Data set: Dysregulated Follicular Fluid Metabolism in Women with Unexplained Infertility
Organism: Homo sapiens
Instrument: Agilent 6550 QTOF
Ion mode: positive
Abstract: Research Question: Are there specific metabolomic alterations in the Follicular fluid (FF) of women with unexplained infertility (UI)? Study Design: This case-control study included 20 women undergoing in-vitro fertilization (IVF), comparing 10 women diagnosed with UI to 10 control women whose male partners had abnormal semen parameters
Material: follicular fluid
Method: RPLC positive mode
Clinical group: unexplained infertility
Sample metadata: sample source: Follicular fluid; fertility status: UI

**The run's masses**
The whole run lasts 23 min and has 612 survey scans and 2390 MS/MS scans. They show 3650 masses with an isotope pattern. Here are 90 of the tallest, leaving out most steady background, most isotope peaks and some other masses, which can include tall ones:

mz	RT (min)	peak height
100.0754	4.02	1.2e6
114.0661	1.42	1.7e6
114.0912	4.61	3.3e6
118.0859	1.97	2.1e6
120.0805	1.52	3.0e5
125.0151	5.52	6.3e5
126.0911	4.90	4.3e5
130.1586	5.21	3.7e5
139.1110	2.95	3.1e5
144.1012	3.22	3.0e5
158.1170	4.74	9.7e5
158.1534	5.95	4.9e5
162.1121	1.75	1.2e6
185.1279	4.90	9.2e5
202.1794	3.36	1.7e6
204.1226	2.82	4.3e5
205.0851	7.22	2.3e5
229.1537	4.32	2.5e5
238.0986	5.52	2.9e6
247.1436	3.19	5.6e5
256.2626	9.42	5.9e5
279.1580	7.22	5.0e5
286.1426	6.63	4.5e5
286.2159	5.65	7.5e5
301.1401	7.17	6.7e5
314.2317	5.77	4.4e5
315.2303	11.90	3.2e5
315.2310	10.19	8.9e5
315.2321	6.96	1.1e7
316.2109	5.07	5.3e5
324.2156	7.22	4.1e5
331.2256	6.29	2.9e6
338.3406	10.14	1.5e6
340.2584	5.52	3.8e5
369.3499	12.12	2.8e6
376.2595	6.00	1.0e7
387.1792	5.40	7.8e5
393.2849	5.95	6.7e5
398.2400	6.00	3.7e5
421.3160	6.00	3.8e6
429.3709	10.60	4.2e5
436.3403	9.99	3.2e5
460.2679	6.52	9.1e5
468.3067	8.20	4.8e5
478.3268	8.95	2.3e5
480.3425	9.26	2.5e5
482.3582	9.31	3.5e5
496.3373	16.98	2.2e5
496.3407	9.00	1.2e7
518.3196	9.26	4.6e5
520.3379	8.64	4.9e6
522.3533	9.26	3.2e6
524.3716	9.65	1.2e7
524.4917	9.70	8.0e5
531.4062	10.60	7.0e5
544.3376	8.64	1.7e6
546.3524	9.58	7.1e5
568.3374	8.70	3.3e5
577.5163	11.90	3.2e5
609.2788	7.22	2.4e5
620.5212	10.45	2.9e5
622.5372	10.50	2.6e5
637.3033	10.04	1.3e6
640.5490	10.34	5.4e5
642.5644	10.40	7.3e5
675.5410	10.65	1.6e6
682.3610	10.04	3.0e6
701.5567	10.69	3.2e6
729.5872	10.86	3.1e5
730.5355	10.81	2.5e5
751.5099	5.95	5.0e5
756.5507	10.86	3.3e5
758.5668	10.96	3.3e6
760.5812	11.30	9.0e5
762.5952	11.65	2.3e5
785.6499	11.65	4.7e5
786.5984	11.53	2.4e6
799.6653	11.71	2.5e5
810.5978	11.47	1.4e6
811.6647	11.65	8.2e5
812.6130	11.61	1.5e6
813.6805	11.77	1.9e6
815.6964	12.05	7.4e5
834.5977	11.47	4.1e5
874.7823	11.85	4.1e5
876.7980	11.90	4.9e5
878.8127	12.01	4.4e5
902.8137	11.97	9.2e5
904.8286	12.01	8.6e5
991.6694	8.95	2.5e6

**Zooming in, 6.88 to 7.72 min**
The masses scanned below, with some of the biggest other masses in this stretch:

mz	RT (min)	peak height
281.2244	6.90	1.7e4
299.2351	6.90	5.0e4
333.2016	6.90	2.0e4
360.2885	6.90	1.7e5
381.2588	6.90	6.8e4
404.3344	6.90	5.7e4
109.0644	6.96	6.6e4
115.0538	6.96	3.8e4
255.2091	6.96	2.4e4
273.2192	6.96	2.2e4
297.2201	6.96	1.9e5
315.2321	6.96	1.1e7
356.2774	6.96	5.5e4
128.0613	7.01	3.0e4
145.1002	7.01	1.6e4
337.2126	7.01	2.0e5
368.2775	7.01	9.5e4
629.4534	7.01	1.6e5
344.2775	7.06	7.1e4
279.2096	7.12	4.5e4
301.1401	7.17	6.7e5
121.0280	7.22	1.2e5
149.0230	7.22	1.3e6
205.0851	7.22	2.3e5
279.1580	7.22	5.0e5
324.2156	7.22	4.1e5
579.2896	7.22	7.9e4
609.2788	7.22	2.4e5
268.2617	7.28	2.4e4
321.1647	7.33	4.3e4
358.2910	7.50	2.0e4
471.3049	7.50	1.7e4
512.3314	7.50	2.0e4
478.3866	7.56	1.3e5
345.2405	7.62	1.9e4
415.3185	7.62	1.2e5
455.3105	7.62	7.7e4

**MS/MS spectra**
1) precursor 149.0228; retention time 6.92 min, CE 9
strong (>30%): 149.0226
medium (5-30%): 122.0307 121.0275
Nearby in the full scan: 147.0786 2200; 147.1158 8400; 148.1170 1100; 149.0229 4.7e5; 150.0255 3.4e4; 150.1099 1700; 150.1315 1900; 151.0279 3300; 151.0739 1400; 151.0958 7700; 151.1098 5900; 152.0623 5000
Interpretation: The ion is C8H5O3+. Possibly formed in the source. Estimated probability 1.00.
Peaks: m/z 149.0226 C8H5O3+ (precursor); m/z 121.0275 C7H5O2+ (CO lost)

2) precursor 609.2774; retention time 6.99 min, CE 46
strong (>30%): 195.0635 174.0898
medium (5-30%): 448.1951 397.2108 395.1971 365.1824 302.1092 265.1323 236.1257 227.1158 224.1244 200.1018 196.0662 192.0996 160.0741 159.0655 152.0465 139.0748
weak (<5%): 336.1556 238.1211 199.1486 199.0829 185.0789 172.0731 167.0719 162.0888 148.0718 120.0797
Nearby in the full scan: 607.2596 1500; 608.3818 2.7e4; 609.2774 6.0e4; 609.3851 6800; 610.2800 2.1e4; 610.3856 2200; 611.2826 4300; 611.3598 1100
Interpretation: Level 3: C33H40N2O9 | [M+H]+ | Reserpine or isomer | COC(=O)C1C2CC3c4[nH]c5cc(OC)ccc5c4CCN3CC2CC(OC(=O)c2cc(OC)c(OC)c(OC)c2)C1OC.
Peaks: m/z 397.2108 C23H29N2O4+; m/z 365.1824 C22H25N2O3+; m/z 265.1323 C17H17N2O+; m/z 238.1211 C16H16NO+; m/z 236.1257 C13H18NO3+; m/z 227.1158 C14H15N2O+; m/z 195.0635 C10H11O4+; m/z 174.0898 C11H12NO+; m/z 160.0741 C10H10NO+; m/z 139.0748 C8H11O2+

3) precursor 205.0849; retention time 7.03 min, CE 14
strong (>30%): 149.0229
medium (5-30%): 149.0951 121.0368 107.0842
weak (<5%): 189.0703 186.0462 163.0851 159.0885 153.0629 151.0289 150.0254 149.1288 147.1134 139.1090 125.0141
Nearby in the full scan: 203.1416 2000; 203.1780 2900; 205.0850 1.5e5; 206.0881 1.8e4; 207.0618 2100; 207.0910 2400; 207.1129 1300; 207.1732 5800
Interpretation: The ion is C12H13O3+. Estimated probability 0.95.
Peaks: m/z 149.0951 C10H13O+ (C2O2 lost); m/z 149.0229 C8H5O3+ (C4H8 lost); m/z 107.0842 C8H11+ (C4H2O3 lost)
Structure candidates for C12H14O4 [M+H-H2O]+, most likely first: 11% Diethyl phthalate, CCOC(=O)c1ccccc1C(=O)OCC; 89% other

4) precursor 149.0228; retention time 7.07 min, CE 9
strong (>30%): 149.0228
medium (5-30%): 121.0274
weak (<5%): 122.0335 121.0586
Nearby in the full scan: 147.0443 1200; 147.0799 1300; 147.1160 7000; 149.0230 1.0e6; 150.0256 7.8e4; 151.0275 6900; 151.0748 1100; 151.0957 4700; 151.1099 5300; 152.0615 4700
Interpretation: The ion is C8H5O3+. Possibly formed in the source. Estimated probability 0.98.
Peaks: m/z 149.0228 C8H5O3+ (precursor); m/z 121.0274 C7H5O2+ (CO lost)

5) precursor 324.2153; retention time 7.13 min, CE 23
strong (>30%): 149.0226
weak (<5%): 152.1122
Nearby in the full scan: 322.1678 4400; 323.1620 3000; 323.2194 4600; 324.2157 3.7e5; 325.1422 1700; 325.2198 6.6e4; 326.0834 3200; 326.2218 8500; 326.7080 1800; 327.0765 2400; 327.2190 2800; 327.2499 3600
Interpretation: The ion is C18H30NO4+. Estimated probability 1.00.
Peaks: m/z 149.0226 C8H5O3+

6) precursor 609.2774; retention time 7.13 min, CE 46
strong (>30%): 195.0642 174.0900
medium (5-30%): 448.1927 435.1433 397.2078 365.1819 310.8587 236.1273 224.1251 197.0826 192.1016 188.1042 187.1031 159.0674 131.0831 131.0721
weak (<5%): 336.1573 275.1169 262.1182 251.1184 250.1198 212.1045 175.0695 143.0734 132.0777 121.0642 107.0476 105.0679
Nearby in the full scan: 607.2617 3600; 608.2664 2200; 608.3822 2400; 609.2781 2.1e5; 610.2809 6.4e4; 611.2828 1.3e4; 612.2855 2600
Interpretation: C33H40N2O9, [M+H]+: Reserpine or an isomer (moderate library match). COC(=O)C1C2CC3c4[nH]c5cc(OC)ccc5c4CCN3CC2CC(OC(=O)c2cc(OC)c(OC)c(OC)c2)C1OC.
Peaks: m/z 448.1927 C23H30NO8+; m/z 365.1819 C19H27NO6+•; m/z 336.1573 C21H22NO3+; m/z 236.1273 C13H18NO3+; m/z 195.0642 C10H11O4+; m/z 192.1016 C11H14NO2+; m/z 174.0900 C11H12NO+

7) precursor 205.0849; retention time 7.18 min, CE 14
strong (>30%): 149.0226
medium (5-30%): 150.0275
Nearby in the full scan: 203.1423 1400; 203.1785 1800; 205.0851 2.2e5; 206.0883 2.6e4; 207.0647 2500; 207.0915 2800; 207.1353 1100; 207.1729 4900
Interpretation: The ion is C12H13O3+. Estimated probability 0.99.
Peaks: m/z 149.0226 C8H5O3+ (C4H8 lost)
Structure candidates for C12H14O4 [M+H-H2O]+, most likely first: 41% Monobutyl phthalate, CCCCOC(=O)c1ccccc1C(=O)O; 59% other

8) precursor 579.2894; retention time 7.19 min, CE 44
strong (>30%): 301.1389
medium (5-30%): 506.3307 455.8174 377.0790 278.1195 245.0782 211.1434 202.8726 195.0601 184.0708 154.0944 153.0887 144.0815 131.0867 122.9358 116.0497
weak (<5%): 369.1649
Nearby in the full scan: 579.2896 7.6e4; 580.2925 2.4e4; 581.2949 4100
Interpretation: [2M+Na]+ of C16H22O4; a weak lead is Butyl isobutyl phthalate, CCCCOC(=O)c1ccccc1C(=O)OCC(C)C or something close to it. Estimated probability 0.51. Likely class: Benzene and substituted derivatives. This ion alone may not settle the call.
Peaks: m/z 369.1649 C20H26NaO5+; m/z 301.1389 C16H22NaO4+; m/z 245.0782 C12H14NaO4+; m/z 153.0887 C7H14NaO2+

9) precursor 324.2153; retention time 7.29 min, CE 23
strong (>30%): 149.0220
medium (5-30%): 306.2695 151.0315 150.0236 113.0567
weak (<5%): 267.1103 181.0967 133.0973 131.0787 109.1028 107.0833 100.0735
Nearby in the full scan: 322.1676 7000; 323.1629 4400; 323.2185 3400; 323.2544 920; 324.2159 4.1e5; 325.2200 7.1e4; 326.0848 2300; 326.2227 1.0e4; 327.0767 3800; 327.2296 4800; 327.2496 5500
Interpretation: Ion formula probably C18H30NO4+. Estimated probability 0.81. Likely class: Benzene and substituted derivatives.
Peaks: m/z 149.0220 C8H5O3+

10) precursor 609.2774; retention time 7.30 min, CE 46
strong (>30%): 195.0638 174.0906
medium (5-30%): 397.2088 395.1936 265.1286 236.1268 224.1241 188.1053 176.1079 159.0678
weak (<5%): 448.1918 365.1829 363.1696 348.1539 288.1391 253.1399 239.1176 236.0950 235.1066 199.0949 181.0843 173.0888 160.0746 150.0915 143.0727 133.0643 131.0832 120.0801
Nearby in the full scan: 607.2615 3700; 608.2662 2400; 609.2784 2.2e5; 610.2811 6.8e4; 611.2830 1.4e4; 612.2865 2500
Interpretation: [M+H]+ of C33H40N2O9. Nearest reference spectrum Reserpine, COC(=O)C1C2CC3c4[nH]c5cc(OC)ccc5c4CCN3CC2CC(OC(=O)c2cc(OC)c(OC)c(OC)c2)C1OC; the fit is partial, so an isomer is as likely.
Peaks: m/z 397.2088 C23H29N2O4+; m/z 365.1829 C22H25N2O3+; m/z 236.1268 C13H18NO3+; m/z 195.0638 C10H11O4+; m/z 188.1053 C12H14NO+; m/z 174.0906 C11H12NO+; m/z 160.0746 C10H10NO+; m/z 159.0678 C10H9NO+•

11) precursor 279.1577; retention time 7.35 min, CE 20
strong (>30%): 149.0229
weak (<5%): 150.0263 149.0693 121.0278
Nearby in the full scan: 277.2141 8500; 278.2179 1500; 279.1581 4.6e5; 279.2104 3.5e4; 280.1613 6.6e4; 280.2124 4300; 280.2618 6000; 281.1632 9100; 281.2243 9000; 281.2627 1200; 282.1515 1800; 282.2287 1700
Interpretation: Elutes with scan 8, and together they fit one molecule, C16H22O4, as [2M+Na]+ there and [M+H]+ here. That would make the ion C16H23O4+.
Peaks: m/z 149.0229 C8H5O3+
Structure candidates for C16H22O4 [M+H]+, most likely first: 37% Dibutyl phthalate, CCCCOC(=O)c1ccccc1C(=O)OCCCC; 4% Diisobutyl phthalate, CC(C)COC(=O)c1ccccc1C(=O)OCC(C)C; 59% other

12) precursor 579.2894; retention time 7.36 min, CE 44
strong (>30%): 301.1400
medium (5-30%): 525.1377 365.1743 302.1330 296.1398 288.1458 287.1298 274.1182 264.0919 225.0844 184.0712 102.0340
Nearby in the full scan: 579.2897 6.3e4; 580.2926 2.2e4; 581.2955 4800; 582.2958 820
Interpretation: Likely Dibutyl phthalate, CCCCOC(=O)c1ccccc1C(=O)OCCCC or a close isomer (C16H22O4, [2M+Na]+). This ion alone may not settle the call. Estimated probability 0.73.
Peaks: m/z 365.1743 C23H25O4+; m/z 301.1400 C16H22NaO4+; m/z 296.1398 C19H20O3+•; m/z 288.1458 C19H21NaO+•; m/z 274.1182 C16H18O4+•; m/z 264.0919 C21H12+•

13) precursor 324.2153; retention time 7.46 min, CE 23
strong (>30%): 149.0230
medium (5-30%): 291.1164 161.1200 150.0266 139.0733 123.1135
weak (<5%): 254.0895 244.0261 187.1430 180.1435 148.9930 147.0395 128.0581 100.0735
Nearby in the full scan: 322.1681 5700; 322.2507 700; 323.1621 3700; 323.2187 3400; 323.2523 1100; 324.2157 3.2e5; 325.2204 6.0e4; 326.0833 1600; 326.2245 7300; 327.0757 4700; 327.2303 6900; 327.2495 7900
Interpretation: Ion formula probably C18H30NO4+. Estimated probability 0.81.
Peaks: m/z 149.0230 C8H5O3+

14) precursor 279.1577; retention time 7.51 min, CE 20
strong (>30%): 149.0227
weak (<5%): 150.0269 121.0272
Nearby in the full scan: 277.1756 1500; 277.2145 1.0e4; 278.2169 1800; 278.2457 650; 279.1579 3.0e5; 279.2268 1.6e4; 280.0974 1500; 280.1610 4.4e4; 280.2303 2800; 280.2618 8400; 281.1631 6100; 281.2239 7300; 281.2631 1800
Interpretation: Elutes with scan 12, and together they fit one molecule, C16H22O4, as [2M+Na]+ there and [M+H]+ here. [M+H]+ of C16H22O4; a weak lead is Dibutyl phthalate, CCCCOC(=O)c1ccccc1C(=O)OCCCC or something close to it. Estimated probability 0.52. Likely class: Benzene and substituted derivatives.
Peaks: m/z 149.0227 C8H5O3+

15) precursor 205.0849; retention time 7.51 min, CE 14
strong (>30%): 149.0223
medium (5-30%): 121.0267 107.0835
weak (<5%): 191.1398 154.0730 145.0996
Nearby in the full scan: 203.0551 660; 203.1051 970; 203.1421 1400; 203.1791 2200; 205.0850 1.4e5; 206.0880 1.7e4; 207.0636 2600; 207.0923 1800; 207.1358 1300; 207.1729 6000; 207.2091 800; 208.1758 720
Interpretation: The ion is C12H13O3+. Estimated probability 0.99.
Peaks: m/z 149.0223 C8H5O3+ (C4H8 lost)
Structure candidates for C12H14O4 [M+H-H2O]+, most likely first: 21% Diethyl phthalate, CCOC(=O)c1ccccc1C(=O)OCC; 79% other

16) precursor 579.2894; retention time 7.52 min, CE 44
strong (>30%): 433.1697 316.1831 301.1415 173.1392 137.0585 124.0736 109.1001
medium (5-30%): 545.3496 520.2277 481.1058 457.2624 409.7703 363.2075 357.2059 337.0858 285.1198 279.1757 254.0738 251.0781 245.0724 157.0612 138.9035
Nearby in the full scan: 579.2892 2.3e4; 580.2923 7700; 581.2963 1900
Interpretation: Ion formula probably C32H44NaO8+. This scan alone may not settle the call.

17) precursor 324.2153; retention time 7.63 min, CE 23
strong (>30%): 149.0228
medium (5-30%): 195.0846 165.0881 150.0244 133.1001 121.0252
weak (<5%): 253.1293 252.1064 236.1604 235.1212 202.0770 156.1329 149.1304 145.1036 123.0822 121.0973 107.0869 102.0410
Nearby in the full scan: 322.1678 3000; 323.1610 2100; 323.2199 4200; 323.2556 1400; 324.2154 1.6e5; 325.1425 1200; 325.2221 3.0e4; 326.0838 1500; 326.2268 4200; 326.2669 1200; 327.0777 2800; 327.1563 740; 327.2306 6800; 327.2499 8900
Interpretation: [M+NH4]+ of C18H26O4; a weak lead is Dipentyl phthalate, CCCCCOC(=O)c1ccccc1C(=O)OCCCCC or something close to it. Estimated probability 0.65.
Peaks: m/z 149.0228 C8H5O3+; m/z 133.1001 C10H13+
Structure candidates for C18H26O4 [M+NH4]+, most likely first: 43% Dipentyl phthalate, CCCCCOC(=O)c1ccccc1C(=O)OCCCCC; 57% other

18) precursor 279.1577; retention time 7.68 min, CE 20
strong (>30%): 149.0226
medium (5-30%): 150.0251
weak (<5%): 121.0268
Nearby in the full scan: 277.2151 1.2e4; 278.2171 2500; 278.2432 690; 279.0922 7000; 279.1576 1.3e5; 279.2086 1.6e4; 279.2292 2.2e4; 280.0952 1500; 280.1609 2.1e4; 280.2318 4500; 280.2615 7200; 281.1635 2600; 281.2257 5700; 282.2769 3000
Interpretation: This mass peaks at the same time as that of scan 12, and the two masses fit one molecule, C16H22O4, as [2M+Na]+ there and [M+H]+ here. [M+H]+ of C16H22O4; a weak lead is Dibutyl phthalate, CCCCOC(=O)c1ccccc1C(=O)OCCCC or something close to it. Estimated probability 0.52.
Peaks: m/z 149.0226 C8H5O3+

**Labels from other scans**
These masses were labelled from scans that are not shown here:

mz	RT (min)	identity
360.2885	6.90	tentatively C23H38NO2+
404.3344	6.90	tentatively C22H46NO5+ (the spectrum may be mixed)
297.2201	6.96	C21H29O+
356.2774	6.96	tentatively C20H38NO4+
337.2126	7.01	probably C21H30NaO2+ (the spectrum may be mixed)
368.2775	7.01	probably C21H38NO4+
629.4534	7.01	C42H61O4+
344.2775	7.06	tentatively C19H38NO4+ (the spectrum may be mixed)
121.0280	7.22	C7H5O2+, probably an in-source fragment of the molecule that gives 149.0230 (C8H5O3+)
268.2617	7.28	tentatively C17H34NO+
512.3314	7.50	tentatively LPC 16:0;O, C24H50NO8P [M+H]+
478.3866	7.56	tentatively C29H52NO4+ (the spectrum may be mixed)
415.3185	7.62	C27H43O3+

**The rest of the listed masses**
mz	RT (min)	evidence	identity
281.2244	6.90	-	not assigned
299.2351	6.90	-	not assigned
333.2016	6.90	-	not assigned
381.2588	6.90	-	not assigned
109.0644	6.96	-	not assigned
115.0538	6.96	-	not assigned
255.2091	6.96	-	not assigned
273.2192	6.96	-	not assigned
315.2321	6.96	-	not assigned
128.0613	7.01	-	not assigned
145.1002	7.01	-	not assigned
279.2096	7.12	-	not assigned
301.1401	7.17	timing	probably [M+Na]+ of the molecule that gives 579.2896 (likely Dibutyl phthalate or an isomer), usually a lab contaminant
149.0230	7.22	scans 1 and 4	C8H5O3+
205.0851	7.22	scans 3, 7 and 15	C12H13O3+
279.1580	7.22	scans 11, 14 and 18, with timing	probably [M+H]+ of the molecule that gives 579.2896 (likely Dibutyl phthalate or an isomer), usually a lab contaminant
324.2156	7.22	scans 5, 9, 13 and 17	tentatively Dipentyl phthalate or an isomer, C18H26O4 [M+NH4]+, usually a lab contaminant
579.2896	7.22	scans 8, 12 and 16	likely Dibutyl phthalate or an isomer, C16H22O4 [2M+Na]+, usually a lab contaminant
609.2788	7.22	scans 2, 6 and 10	tentatively Reserpine or an isomer, C33H40N2O9 [M+H]+, often an added standard
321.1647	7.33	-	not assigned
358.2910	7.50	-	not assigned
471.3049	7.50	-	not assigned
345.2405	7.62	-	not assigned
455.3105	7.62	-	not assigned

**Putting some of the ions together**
- At 7.22 min, 3 masses probably come from one molecule, likely Dibutyl phthalate or an isomer (C16H22O4), usually a lab contaminant: 579.2896 [2M+Na]+, 279.1580 [M+H]+ and 301.1401 [M+Na]+.